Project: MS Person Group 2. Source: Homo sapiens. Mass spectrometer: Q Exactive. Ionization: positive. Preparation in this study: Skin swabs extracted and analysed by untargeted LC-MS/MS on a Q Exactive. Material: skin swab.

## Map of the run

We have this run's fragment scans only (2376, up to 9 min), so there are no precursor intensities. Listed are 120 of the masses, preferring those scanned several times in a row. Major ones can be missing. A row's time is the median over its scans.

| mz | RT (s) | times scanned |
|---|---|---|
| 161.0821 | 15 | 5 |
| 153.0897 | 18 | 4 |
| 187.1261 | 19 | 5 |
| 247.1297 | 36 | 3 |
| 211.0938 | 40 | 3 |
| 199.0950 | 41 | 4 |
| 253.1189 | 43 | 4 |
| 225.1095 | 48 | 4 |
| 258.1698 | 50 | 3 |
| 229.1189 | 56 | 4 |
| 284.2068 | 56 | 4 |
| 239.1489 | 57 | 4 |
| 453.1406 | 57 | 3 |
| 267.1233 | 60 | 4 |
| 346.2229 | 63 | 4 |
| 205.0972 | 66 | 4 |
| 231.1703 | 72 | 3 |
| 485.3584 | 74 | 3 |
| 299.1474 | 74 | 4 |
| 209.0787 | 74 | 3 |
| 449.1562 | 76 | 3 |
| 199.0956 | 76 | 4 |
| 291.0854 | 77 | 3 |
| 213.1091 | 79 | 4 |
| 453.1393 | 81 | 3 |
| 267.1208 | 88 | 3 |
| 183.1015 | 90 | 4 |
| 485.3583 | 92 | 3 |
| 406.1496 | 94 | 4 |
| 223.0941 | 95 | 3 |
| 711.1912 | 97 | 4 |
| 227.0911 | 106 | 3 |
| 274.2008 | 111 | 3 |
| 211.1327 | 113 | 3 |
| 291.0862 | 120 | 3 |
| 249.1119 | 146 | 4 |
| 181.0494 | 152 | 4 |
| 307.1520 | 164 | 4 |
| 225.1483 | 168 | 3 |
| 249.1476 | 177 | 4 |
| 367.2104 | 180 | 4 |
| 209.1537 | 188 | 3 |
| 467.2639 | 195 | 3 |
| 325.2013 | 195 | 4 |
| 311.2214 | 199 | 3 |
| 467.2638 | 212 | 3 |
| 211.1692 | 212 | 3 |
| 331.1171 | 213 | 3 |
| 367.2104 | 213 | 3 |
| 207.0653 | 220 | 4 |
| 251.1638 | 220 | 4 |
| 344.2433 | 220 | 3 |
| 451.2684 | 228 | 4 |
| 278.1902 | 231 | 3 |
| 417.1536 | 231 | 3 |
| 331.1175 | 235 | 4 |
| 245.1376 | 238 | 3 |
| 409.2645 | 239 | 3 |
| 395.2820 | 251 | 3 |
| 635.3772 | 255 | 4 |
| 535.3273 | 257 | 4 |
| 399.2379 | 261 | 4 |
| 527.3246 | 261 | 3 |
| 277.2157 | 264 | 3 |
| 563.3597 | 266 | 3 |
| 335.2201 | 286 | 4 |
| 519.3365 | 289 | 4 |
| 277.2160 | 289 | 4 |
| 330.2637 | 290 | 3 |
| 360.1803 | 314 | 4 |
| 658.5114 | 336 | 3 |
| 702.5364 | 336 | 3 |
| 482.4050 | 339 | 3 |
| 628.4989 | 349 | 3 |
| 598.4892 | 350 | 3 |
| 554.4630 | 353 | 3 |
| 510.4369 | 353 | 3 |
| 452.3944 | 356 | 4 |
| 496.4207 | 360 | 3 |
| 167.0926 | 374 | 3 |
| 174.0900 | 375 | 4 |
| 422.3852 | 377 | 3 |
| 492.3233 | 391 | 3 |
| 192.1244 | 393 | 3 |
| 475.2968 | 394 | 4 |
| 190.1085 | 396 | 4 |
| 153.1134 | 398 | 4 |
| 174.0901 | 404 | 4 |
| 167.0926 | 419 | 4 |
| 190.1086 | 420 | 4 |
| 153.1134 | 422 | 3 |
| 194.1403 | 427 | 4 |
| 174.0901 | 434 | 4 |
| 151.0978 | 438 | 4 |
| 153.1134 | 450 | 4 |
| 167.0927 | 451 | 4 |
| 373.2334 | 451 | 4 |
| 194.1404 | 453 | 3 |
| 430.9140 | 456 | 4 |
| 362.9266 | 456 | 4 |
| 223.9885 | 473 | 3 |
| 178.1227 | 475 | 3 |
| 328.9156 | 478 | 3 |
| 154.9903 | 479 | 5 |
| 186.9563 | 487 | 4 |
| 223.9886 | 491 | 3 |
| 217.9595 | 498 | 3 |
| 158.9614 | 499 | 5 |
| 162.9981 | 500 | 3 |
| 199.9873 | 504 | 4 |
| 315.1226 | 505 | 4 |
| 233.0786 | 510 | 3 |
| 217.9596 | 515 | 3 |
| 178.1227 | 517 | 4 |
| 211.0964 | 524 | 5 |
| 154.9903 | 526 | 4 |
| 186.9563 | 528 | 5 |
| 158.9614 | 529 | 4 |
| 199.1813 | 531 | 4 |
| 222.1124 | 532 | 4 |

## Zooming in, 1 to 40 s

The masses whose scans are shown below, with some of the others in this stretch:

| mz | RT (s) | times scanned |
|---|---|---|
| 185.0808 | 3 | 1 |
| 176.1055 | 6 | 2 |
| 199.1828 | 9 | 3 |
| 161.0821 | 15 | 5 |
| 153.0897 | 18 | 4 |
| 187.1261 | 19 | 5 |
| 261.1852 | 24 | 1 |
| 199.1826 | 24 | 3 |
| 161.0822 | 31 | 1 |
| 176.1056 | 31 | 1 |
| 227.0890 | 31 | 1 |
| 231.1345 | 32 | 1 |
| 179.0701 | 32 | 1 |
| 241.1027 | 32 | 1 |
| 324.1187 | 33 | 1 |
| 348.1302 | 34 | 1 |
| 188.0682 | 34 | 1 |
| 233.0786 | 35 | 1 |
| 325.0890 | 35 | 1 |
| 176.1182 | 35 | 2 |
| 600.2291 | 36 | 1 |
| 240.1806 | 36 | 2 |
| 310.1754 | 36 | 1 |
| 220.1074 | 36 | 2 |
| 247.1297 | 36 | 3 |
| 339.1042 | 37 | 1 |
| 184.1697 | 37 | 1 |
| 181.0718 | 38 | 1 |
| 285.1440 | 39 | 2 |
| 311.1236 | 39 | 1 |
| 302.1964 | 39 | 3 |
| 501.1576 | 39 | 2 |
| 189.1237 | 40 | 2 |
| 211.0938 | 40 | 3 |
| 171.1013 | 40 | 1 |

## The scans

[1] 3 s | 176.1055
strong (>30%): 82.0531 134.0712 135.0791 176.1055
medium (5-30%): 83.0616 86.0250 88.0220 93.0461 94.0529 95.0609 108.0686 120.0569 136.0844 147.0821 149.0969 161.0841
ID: Ion formula probably C9H15NNaO+. Another ion of the same compound would help confirm this.

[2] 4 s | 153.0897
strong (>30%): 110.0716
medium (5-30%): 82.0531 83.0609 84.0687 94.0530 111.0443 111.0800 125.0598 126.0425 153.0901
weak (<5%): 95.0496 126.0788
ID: C9H13O2+; most likely C9H12O2 as [M+H]+. No structure assigned.

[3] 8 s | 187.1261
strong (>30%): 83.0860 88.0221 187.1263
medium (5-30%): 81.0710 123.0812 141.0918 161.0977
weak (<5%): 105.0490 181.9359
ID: [M+H]+ of C9H18N2S; best candidate, uncertain: 3-cyclohexyl-1,1-dimethylthiourea, CN(C)C(=S)NC1CCCCC1.
Peak assignments: m/z 81.0710 C6H9+; m/z 83.0860 C6H11+; m/z 88.0221 C3H6NS+ loss of C6H13N; m/z 105.0490 C3H9N2S+ loss of C6H10; m/z 187.1263 precursor
Possible structures for C9H18N2S [M+H]+ (probability): 3-cyclohexyl-1,1-dimethylthiourea, CN(C)C(=S)NC1CCCCC1: 0.64; something else: 0.36

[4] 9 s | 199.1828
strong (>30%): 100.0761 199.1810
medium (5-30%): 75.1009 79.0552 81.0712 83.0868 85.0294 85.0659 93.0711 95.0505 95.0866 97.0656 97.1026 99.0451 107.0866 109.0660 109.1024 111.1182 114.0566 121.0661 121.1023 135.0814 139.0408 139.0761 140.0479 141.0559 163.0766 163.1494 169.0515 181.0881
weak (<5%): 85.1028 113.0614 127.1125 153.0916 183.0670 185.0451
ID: Fragments with one fitting formula: 127.1125 C8H15O+, 100.0761 C5H10NO+, 97.0656 C6H9O+. No formula scored well. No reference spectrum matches.

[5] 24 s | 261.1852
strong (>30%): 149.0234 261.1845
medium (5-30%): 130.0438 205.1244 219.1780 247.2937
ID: Ion formula probably C17H25O2+. The call may need more than this one scan.

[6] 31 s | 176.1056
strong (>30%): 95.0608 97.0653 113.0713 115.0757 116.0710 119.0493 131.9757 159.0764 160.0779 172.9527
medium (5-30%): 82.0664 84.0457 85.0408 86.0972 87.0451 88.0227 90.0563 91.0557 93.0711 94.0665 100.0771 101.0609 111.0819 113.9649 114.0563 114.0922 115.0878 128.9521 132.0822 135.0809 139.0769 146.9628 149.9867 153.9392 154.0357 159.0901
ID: Fragments with one fitting formula: 115.0757 C6H11O2+, 114.0922 C6H12NO+, 97.0653 C6H9O+, 86.0972 C5H12N+. No formula scored well. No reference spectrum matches.

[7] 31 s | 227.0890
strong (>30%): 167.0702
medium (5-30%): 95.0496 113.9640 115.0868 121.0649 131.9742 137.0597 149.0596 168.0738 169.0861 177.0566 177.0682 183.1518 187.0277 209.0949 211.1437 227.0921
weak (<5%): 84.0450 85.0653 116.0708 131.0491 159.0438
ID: C11H15O5+; most likely C11H14O5 as [M+H]+. No structure assigned.
Peak assignments: m/z 85.0653 C5H9O+; m/z 95.0496 C6H7O+; m/z 121.0649 C8H9O+; m/z 131.0491 C9H7O+; m/z 137.0597 C8H9O2+ loss of C3H6O3; m/z 149.0596 C9H9O2+ loss of C2H6O3; m/z 159.0438 C10H7O2+; m/z 167.0702 C9H11O3+ loss of C2H4O2; m/z 169.0861 C9H13O3+ loss of C2H2O2; m/z 227.0921 precursor

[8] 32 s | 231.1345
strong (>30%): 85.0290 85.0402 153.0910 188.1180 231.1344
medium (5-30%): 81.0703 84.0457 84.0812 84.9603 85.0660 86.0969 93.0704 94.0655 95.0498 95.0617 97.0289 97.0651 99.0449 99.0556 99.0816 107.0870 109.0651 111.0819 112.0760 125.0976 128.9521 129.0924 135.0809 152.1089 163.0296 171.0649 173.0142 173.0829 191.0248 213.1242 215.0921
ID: Ion formula probably C10H19N2O4+.
Peak assignments: m/z 81.0703 C6H9+; m/z 84.0812 C5H10N+; m/z 85.0290 C4H5O2+; m/z 85.0402 C3H5N2O+; m/z 86.0969 C5H12N+; m/z 93.0704 C7H9+; m/z 94.0655 C6H8N+; m/z 95.0498 C6H7O+; m/z 97.0289 C5H5O2+; m/z 97.0651 C6H9O+; m/z 99.0449 C5H7O2+; m/z 99.0556 C4H7N2O+; m/z 109.0651 C7H9O+; m/z 112.0760 C6H10NO+; m/z 153.0910 C9H13O2+ loss of CH6N2O2; m/z 171.0649 C8H11O4+ loss of C2H8N2; m/z 213.1242 C10H17N2O3+ loss of H2O; m/z 231.1344 precursor

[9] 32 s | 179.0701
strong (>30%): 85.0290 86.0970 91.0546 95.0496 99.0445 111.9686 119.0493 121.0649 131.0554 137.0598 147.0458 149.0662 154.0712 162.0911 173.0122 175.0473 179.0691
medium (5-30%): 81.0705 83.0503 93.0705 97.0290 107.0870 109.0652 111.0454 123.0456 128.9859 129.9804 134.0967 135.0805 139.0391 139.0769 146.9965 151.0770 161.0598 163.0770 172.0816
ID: Losses from the precursor: H2O to 161.0598, C2H2O to 137.0598, C2H4O2 to 119.0493, C3H2O3 to 93.0705. Fragments with one fitting formula: 139.0391 C7H7O3+, 121.0649 C8H9O+, 109.0652 C7H9O+, 99.0445 C5H7O2+, 97.0290 C5H5O2+, 95.0496 C6H7O+, 93.0705 C7H9+, 91.0546 C7H7+, 85.0290 C4H5O2+, 81.0705 C6H9+. No formula scored well. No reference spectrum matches.

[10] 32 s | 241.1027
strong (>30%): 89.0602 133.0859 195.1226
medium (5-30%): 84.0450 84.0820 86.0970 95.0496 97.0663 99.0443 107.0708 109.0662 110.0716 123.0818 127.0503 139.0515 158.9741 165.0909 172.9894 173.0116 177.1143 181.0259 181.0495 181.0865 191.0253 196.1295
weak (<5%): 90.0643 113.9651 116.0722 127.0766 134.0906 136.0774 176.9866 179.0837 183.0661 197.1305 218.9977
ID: Fragments with one fitting formula: 107.0708 C4H11O3+, 99.0443 C5H7O2+, 95.0496 C6H7O+, 89.0602 C4H9O2+, 86.0970 C5H12N+, 84.0450 C4H6NO+. No formula scored well. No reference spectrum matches.

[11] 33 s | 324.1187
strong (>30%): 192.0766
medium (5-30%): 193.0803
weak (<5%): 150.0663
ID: Losses from the precursor: C5H8O4 to 192.0766. Candidate ion formulas, none certain: C14H18N3O6+ 0.81. If right, neutral C14H17N3O6, [M+H]+. If C14H18N3O6+: peaks explained: 192.0766 C9H10N3O2+, 150.0663 C7H8N3O+. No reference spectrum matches.

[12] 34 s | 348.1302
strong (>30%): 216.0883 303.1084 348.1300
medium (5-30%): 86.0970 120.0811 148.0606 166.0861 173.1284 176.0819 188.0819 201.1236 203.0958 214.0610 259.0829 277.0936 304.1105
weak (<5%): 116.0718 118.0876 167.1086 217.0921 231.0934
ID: [M+H]+ of C15H17N5O5; best candidate, uncertain: Kinetin Riboside, OCC1OC(n2cnc3c(NCc4ccco4)ncnc32)C(O)C1O.
Peak assignments: m/z 86.0970 C5H12N+; m/z 120.0811 C8H10N+; m/z 148.0606 C5H10NO4+; m/z 166.0861 C9H12NO2+; m/z 176.0819 C9H10N3O+; m/z 188.0819 C10H10N3O+; m/z 214.0610 C11H8N3O2+; m/z 216.0883 C10H10N5O+; m/z 259.0829 C12H11N4O3+ loss of C3H7NO2; m/z 277.0936 C12H13N4O4+ loss of C3H5NO; m/z 303.1084 C14H15N4O4+ loss of CH3NO; m/z 348.1300 precursor
Possible structures for C15H17N5O5 [M+H]+ (probability): Kinetin Riboside, OCC1OC(n2cnc3c(NCc4ccco4)ncnc32)C(O)C1O: 0.53; something else: 0.47

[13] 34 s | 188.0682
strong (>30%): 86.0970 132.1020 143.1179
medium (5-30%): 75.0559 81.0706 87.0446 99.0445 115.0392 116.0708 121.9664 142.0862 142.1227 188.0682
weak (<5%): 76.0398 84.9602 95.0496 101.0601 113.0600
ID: Ion formula probably C9H11NNaO2+. Another ion of the same compound would help confirm this. Some main peaks are unassigned, so the spectrum may be mixed.

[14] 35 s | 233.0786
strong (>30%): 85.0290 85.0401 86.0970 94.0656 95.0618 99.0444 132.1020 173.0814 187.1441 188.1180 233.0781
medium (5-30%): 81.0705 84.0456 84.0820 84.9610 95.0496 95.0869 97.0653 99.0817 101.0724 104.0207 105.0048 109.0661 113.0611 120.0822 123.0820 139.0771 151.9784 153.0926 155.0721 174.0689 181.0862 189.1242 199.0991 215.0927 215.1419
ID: Fragments with one fitting formula: 99.0444 C5H7O2+, 97.0653 C6H9O+, 95.0496 C6H7O+, 94.0656 C6H8N+, 86.0970 C5H12N+, 85.0401 C3H5N2O+, 85.0290 C4H5O2+, 81.0705 C6H9+. No formula scored well. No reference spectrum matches.

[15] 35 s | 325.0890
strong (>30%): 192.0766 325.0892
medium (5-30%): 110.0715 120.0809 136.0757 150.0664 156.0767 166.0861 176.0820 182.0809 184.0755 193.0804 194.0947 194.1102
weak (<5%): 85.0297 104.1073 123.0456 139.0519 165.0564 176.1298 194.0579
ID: Fragments with one fitting formula: 156.0767 C6H10N3O2+, 136.0757 C8H10NO+, 120.0809 C8H10N+, 110.0715 C5H8N3+, 104.1073 C5H14NO+. No formula scored well. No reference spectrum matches.

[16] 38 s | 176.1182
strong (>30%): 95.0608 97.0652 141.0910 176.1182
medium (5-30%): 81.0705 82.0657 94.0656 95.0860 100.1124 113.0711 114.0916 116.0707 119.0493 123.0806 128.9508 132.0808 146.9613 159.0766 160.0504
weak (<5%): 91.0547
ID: The ion is C10H14N3+. A better scan would help confirm this. Some main peaks are unassigned, so the spectrum may be mixed.

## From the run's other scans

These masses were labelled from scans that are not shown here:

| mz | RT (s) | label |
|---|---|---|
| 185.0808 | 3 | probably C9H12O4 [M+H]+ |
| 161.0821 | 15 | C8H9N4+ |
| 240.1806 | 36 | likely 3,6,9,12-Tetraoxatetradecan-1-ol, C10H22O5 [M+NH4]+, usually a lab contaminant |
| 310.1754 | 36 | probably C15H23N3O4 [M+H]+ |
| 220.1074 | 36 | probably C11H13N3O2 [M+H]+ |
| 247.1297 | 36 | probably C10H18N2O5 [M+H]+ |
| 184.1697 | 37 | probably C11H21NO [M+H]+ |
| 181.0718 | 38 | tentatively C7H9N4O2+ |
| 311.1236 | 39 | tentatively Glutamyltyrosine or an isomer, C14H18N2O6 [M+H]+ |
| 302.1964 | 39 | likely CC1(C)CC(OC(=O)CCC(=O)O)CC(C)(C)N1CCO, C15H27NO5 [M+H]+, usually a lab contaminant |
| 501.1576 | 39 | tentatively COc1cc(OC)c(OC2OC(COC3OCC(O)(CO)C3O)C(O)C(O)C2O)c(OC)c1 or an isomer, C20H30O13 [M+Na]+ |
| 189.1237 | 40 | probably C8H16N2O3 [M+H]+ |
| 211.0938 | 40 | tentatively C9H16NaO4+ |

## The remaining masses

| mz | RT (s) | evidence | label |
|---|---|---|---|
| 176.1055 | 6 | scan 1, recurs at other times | tentatively C9H15NNaO+ (perhaps background, or a peak's tail) |
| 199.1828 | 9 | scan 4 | unassigned |
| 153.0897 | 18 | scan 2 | probably C9H12O2 [M+H]+ |
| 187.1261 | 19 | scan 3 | tentatively 3-cyclohexyl-1,1-dimethylthiourea, C9H18N2S [M+H]+ |
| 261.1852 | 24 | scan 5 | tentatively C17H25O2+ |
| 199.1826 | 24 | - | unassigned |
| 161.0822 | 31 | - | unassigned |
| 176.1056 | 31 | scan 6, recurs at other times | unassigned (perhaps background, or a peak's tail) |
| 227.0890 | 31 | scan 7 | probably C11H14O5 [M+H]+ |
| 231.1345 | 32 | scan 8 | tentatively C10H19N2O4+ |
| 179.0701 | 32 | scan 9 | unassigned |
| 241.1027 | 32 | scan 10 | unassigned |
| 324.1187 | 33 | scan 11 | unassigned |
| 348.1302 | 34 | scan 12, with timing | tentatively Kinetin Riboside, C15H17N5O5 [M+H]+, though it may just be [M+K]+ of the molecule that gives 310.1754 (C15H23N3O4) |
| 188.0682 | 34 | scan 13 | tentatively C9H11NNaO2+ (the spectrum may be mixed) |
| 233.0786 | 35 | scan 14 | unassigned |
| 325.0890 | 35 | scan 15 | unassigned |
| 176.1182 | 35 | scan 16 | probably C10H14N3+ (the spectrum may be mixed) |
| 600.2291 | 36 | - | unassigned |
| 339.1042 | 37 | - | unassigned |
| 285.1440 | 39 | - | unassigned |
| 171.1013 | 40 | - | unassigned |